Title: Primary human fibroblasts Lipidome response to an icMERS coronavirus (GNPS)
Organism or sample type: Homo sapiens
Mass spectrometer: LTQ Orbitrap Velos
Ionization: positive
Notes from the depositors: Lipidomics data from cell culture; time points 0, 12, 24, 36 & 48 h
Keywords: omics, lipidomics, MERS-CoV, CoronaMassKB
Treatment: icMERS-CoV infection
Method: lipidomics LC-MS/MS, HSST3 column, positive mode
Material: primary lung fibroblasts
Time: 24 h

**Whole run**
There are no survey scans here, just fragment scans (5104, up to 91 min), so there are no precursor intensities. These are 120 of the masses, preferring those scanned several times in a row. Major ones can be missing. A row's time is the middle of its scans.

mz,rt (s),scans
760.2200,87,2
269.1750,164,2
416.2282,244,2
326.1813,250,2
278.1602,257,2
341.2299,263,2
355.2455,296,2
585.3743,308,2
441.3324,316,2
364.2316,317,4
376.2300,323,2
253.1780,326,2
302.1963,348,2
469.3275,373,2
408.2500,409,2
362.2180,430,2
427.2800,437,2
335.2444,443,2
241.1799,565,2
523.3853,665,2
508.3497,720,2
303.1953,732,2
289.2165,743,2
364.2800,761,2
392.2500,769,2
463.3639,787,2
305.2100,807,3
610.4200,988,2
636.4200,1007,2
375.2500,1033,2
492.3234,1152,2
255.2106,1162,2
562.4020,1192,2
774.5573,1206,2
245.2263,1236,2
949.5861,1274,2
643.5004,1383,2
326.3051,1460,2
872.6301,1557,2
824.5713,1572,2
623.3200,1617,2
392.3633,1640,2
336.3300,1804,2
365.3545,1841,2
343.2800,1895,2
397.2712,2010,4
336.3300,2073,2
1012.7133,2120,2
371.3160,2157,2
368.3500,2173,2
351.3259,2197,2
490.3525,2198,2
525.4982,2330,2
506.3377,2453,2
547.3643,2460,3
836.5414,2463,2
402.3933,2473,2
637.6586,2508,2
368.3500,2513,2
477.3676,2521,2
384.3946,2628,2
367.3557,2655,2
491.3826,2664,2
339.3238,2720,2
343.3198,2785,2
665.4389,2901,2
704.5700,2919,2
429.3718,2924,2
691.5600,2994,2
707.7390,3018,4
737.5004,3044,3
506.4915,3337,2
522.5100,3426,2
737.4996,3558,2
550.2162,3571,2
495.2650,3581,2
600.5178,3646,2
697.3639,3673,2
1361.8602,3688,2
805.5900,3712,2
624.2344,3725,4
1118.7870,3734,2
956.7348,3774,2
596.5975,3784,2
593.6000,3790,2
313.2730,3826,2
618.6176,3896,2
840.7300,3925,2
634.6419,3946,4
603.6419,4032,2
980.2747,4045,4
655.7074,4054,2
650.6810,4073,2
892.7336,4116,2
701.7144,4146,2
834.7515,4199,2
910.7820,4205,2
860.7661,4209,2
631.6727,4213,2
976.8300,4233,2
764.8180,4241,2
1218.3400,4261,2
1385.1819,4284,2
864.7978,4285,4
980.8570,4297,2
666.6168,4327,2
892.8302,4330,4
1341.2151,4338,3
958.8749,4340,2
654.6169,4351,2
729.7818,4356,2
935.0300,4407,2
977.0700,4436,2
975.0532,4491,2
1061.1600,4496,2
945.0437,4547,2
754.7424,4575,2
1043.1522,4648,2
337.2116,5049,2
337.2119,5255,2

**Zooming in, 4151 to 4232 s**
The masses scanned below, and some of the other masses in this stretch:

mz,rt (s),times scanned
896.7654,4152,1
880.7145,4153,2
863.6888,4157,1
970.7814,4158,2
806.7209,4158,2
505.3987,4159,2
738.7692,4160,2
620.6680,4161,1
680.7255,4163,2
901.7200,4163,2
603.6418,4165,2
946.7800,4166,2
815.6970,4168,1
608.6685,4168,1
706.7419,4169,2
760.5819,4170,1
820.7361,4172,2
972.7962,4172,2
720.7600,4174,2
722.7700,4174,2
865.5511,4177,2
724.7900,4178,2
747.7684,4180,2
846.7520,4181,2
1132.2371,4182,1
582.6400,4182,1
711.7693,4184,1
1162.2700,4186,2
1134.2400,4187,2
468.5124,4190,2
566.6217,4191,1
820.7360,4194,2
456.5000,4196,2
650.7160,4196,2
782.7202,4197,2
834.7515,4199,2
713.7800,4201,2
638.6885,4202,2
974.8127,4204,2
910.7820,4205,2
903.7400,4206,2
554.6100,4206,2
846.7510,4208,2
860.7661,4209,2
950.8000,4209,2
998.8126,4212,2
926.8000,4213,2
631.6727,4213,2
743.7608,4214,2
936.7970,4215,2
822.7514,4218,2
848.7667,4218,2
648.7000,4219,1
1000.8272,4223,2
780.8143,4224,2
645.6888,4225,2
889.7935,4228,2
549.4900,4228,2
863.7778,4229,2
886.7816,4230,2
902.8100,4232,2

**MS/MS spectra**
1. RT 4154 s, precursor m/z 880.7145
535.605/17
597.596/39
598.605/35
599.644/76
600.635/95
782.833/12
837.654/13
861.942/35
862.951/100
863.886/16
Ion formula C52H99NO7P+; adduct and structure open. A better scan would help confirm this.

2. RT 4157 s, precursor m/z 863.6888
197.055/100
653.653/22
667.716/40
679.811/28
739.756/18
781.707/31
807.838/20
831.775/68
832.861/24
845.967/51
Best ion formula, uncertain: C52H96O7P+. This ion alone may not settle the call.

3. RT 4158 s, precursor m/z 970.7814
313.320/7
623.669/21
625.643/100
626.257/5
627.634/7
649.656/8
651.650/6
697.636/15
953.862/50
Best ion formula, uncertain: C63H104NO6+.

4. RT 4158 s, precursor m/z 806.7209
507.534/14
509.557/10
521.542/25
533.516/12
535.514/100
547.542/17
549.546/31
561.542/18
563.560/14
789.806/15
Ion formula C50H96NO6+; adduct and structure open. A better scan would help confirm this.

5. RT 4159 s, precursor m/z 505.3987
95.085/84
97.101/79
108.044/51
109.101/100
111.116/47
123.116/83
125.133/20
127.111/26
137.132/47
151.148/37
Small ions: 137.132 C10H17+, 123.116 C9H15+, 109.101 C8H13+, 97.101 C7H13+, 95.085 C7H11+. Candidate ion formulas, none certain: C30H53N2O4+ 0.53. Top candidate: [M+H]+ of C30H52N2O4. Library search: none.

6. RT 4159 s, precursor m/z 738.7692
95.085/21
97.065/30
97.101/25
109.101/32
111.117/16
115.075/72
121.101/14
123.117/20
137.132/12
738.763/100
Small ions: 123.117 C9H15+, 111.117 C8H15+, 109.101 C8H13+, 97.101 C7H13+, 95.085 C7H11+. Candidate ion formulas, none certain: C48H100NO3+ 0.60. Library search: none.

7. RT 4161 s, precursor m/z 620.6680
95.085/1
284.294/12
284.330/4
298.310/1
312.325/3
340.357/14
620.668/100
Best ion formula, uncertain: C42H86NO+. Estimated probability 0.67.

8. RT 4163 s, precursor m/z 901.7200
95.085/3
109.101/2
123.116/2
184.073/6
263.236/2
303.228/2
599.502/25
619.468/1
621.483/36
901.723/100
Best ion formula, uncertain: C57H98NaO6+.

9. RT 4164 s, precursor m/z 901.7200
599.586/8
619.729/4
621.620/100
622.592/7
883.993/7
Best ion formula, uncertain: C57H98NaO6+.

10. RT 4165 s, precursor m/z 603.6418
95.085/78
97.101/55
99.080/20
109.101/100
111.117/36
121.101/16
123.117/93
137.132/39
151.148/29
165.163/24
Best ion formula, uncertain: C42H83O+. Estimated probability 0.74.

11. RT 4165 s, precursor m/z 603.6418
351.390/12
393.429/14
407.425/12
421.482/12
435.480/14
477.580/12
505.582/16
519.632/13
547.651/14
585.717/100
Best ion formula, uncertain: C42H83O+. A better scan would help confirm this.

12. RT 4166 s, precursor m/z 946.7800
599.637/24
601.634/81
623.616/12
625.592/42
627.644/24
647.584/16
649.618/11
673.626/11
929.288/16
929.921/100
Best ion formula, uncertain: C61H104NO6+.

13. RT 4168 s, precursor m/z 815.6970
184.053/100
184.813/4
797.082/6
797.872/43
A weak lead: SM 42:1;O2, C47H95N2O6P, [M+H]+. A better scan would help confirm this. Estimated probability 0.68.

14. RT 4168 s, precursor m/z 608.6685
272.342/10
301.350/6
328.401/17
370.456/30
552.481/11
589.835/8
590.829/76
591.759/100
Likely inorganic or metal-containing ion. A better scan would help confirm this. Estimated probability 0.78.

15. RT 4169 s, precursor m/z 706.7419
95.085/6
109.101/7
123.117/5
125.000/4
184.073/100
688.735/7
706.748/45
Small ions: 109.101 C8H13+, 95.085 C7H11+. No confident formula. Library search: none.

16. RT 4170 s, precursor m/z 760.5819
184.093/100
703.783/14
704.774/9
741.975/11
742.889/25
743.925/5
Best ion formula, uncertain: C42H83NO8P+. A better scan would help confirm this.

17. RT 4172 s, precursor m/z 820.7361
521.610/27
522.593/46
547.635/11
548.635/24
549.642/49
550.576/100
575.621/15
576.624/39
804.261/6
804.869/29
Ion formula C51H98NO6+; adduct and structure open. A better scan would help confirm this.

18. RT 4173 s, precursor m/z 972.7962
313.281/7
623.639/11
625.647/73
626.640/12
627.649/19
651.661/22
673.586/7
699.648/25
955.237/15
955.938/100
Best ion formula, uncertain: C63H106NO6+. Estimated probability 0.58.

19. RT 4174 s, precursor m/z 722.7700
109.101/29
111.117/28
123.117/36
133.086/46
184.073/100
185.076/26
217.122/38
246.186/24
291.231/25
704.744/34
Small ions: 123.117 C9H15+, 111.117 C8H15+, 109.101 C8H13+. No confident formula. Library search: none.

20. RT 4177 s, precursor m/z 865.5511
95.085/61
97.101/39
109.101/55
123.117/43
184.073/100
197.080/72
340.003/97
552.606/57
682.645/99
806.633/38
Small ions: 123.117 C9H15+, 109.101 C8H13+, 97.101 C7H13+, 95.085 C7H11+. No confident formula. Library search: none.

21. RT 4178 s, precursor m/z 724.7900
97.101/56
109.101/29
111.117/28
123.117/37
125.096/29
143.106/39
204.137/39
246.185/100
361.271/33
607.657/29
Small ions: 123.117 C9H15+, 111.117 C8H15+, 109.101 C8H13+, 97.101 C7H13+. No confident formula. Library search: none.

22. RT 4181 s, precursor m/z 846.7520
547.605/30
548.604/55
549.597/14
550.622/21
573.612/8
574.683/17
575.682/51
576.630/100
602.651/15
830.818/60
Ion formula C53H100NO6+; adduct and structure open. A better scan would help confirm this.

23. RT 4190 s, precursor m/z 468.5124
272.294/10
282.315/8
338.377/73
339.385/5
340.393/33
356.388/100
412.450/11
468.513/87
Mass differences fit C4H8 to 412.450. C31H66NO+; most likely C31H66NO as [M]+. No structure assigned. Estimated probability 0.84.

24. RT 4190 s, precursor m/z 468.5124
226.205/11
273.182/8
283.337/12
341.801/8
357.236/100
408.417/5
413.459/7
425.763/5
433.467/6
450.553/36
Ion formula C31H66NO+; adduct and structure open. A better scan would help confirm this. Much of the strong signal is not assigned to this ion.

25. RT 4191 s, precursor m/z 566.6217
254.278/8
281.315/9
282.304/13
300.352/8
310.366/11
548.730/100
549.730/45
Best ion formula, uncertain: C38H80NO+. A better scan would help confirm this.

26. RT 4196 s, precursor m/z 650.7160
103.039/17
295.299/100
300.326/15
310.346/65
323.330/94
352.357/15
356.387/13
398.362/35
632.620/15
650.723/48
Small ions: 103.039 C4H7O3+. Candidate ion formulas, none certain: C44H92NO+ 0.14. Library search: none.

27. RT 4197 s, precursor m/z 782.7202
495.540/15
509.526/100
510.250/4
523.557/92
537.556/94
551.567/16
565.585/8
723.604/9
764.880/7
Best ion formula, uncertain: C48H96NO6+.

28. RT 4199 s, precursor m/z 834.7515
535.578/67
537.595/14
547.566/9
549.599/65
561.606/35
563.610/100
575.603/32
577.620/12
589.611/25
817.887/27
Ion formula C52H100NO6+; adduct and structure open. A better scan would help confirm this. Estimated probability 0.91.

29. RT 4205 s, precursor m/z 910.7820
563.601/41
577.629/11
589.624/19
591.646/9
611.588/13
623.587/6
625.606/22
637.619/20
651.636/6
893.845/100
Best ion formula, uncertain: C58H104NO6+. A better scan would help confirm this.

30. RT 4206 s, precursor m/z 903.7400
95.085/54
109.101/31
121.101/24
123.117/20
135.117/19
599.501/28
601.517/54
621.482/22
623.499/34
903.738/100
C57H100NaO6+; most likely C57H100O6 as [M+Na]+. No structure assigned. Estimated probability 0.92.

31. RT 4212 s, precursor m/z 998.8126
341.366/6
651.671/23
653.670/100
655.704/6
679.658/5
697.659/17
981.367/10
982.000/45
Best ion formula, uncertain: C65H108NO6+. Estimated probability 0.74.

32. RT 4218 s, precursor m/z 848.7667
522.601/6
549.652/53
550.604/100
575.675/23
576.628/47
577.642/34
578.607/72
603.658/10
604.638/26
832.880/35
Best ion formula, uncertain: C53H102NO6+.

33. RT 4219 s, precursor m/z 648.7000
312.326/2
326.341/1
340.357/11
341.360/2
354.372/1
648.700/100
[M+H]+ of C44H89NO; a weak lead is N-docosyldocosanamide, CCCCCCCCCCCCCCCCCCCCCCNC(=O)CCCCCCCCCCCCCCCCCCCCC or something close to it. Estimated probability 0.51.

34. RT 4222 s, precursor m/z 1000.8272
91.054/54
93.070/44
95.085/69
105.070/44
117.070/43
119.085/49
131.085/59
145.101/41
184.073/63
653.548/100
Level 3: TG 62:10 | C65H106O6 | [M+NH4]+.

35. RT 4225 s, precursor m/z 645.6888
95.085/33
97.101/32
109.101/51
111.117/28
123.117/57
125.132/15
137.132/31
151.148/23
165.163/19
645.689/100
Small ions: 137.132 C10H17+, 123.117 C9H15+, 109.101 C8H13+, 97.101 C7H13+, 95.085 C7H11+. Candidate ion formulas, none certain: C45H89O+ 0.51. Top candidate: [M+H]+ of C45H88O. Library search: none.

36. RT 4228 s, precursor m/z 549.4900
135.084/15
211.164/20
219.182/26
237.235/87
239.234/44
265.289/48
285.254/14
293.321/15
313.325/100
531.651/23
Ion formula C35H65O4+; adduct and structure open. A better scan would help confirm this.

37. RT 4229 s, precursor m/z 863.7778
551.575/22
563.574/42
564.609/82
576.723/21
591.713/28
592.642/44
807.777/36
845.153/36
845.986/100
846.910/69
Best ion formula, uncertain: C53H103N2O6+. This ion alone may not settle the call.

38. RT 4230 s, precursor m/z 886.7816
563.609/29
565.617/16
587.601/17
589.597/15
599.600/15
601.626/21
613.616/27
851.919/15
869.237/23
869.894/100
Best ion formula, uncertain: C56H104NO6+.

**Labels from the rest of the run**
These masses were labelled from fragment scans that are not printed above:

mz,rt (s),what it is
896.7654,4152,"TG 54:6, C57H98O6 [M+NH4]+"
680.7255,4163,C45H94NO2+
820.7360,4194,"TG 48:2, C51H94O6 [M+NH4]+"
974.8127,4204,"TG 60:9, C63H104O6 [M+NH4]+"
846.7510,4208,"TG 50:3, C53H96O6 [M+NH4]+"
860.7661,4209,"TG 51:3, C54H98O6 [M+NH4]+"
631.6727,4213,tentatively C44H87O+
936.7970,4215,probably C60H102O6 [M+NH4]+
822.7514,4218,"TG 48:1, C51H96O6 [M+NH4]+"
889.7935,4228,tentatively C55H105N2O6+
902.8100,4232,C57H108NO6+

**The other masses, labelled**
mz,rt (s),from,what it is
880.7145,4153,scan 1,probably C52H99NO7P+
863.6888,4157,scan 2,tentatively C52H96O7P+
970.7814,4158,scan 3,tentatively C63H104NO6+
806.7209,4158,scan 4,probably C50H96NO6+
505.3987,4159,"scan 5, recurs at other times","unknown (perhaps background, or a peak's tail)"
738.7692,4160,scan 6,unknown
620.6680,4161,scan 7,tentatively C42H86NO+
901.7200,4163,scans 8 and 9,tentatively C57H98NaO6+
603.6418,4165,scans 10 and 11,tentatively C42H83O+
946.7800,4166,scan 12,tentatively C61H104NO6+
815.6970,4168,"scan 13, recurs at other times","tentatively SM 42:1;O2, C47H95N2O6P [M+H]+ (perhaps background, or a peak's tail)"
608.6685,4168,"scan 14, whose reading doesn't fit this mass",unknown
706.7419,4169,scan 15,unknown
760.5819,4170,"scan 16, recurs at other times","tentatively C42H83NO8P+ (perhaps background, or a peak's tail)"
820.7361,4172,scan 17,probably C51H98NO6+
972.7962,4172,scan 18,tentatively C63H106NO6+
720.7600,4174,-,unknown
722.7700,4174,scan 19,unknown
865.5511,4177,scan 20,unknown
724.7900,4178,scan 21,unknown
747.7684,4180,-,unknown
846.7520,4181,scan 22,probably C53H100NO6+
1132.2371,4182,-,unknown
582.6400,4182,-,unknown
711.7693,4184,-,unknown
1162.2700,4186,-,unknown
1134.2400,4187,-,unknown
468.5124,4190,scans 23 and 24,probably C31H66NO [M]+
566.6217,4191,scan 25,tentatively C38H80NO+
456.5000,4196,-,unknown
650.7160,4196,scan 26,unknown
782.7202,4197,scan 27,tentatively C48H96NO6+
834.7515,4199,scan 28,probably C52H100NO6+
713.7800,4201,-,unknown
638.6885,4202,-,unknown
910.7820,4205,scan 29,tentatively C58H104NO6+
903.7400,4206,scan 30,probably C57H100O6 [M+Na]+
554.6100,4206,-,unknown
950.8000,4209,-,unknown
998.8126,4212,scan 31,tentatively C65H108NO6+
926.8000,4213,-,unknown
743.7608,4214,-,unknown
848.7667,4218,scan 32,tentatively C53H102NO6+
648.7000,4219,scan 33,"tentatively N-docosyldocosanamide or an isomer, C44H89NO [M+H]+"
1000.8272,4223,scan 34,"TG 62:10, C65H106O6 [M+NH4]+"
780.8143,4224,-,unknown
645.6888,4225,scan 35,unknown
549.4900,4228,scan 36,probably C35H65O4+
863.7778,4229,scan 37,tentatively C53H103N2O6+
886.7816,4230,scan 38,tentatively C56H104NO6+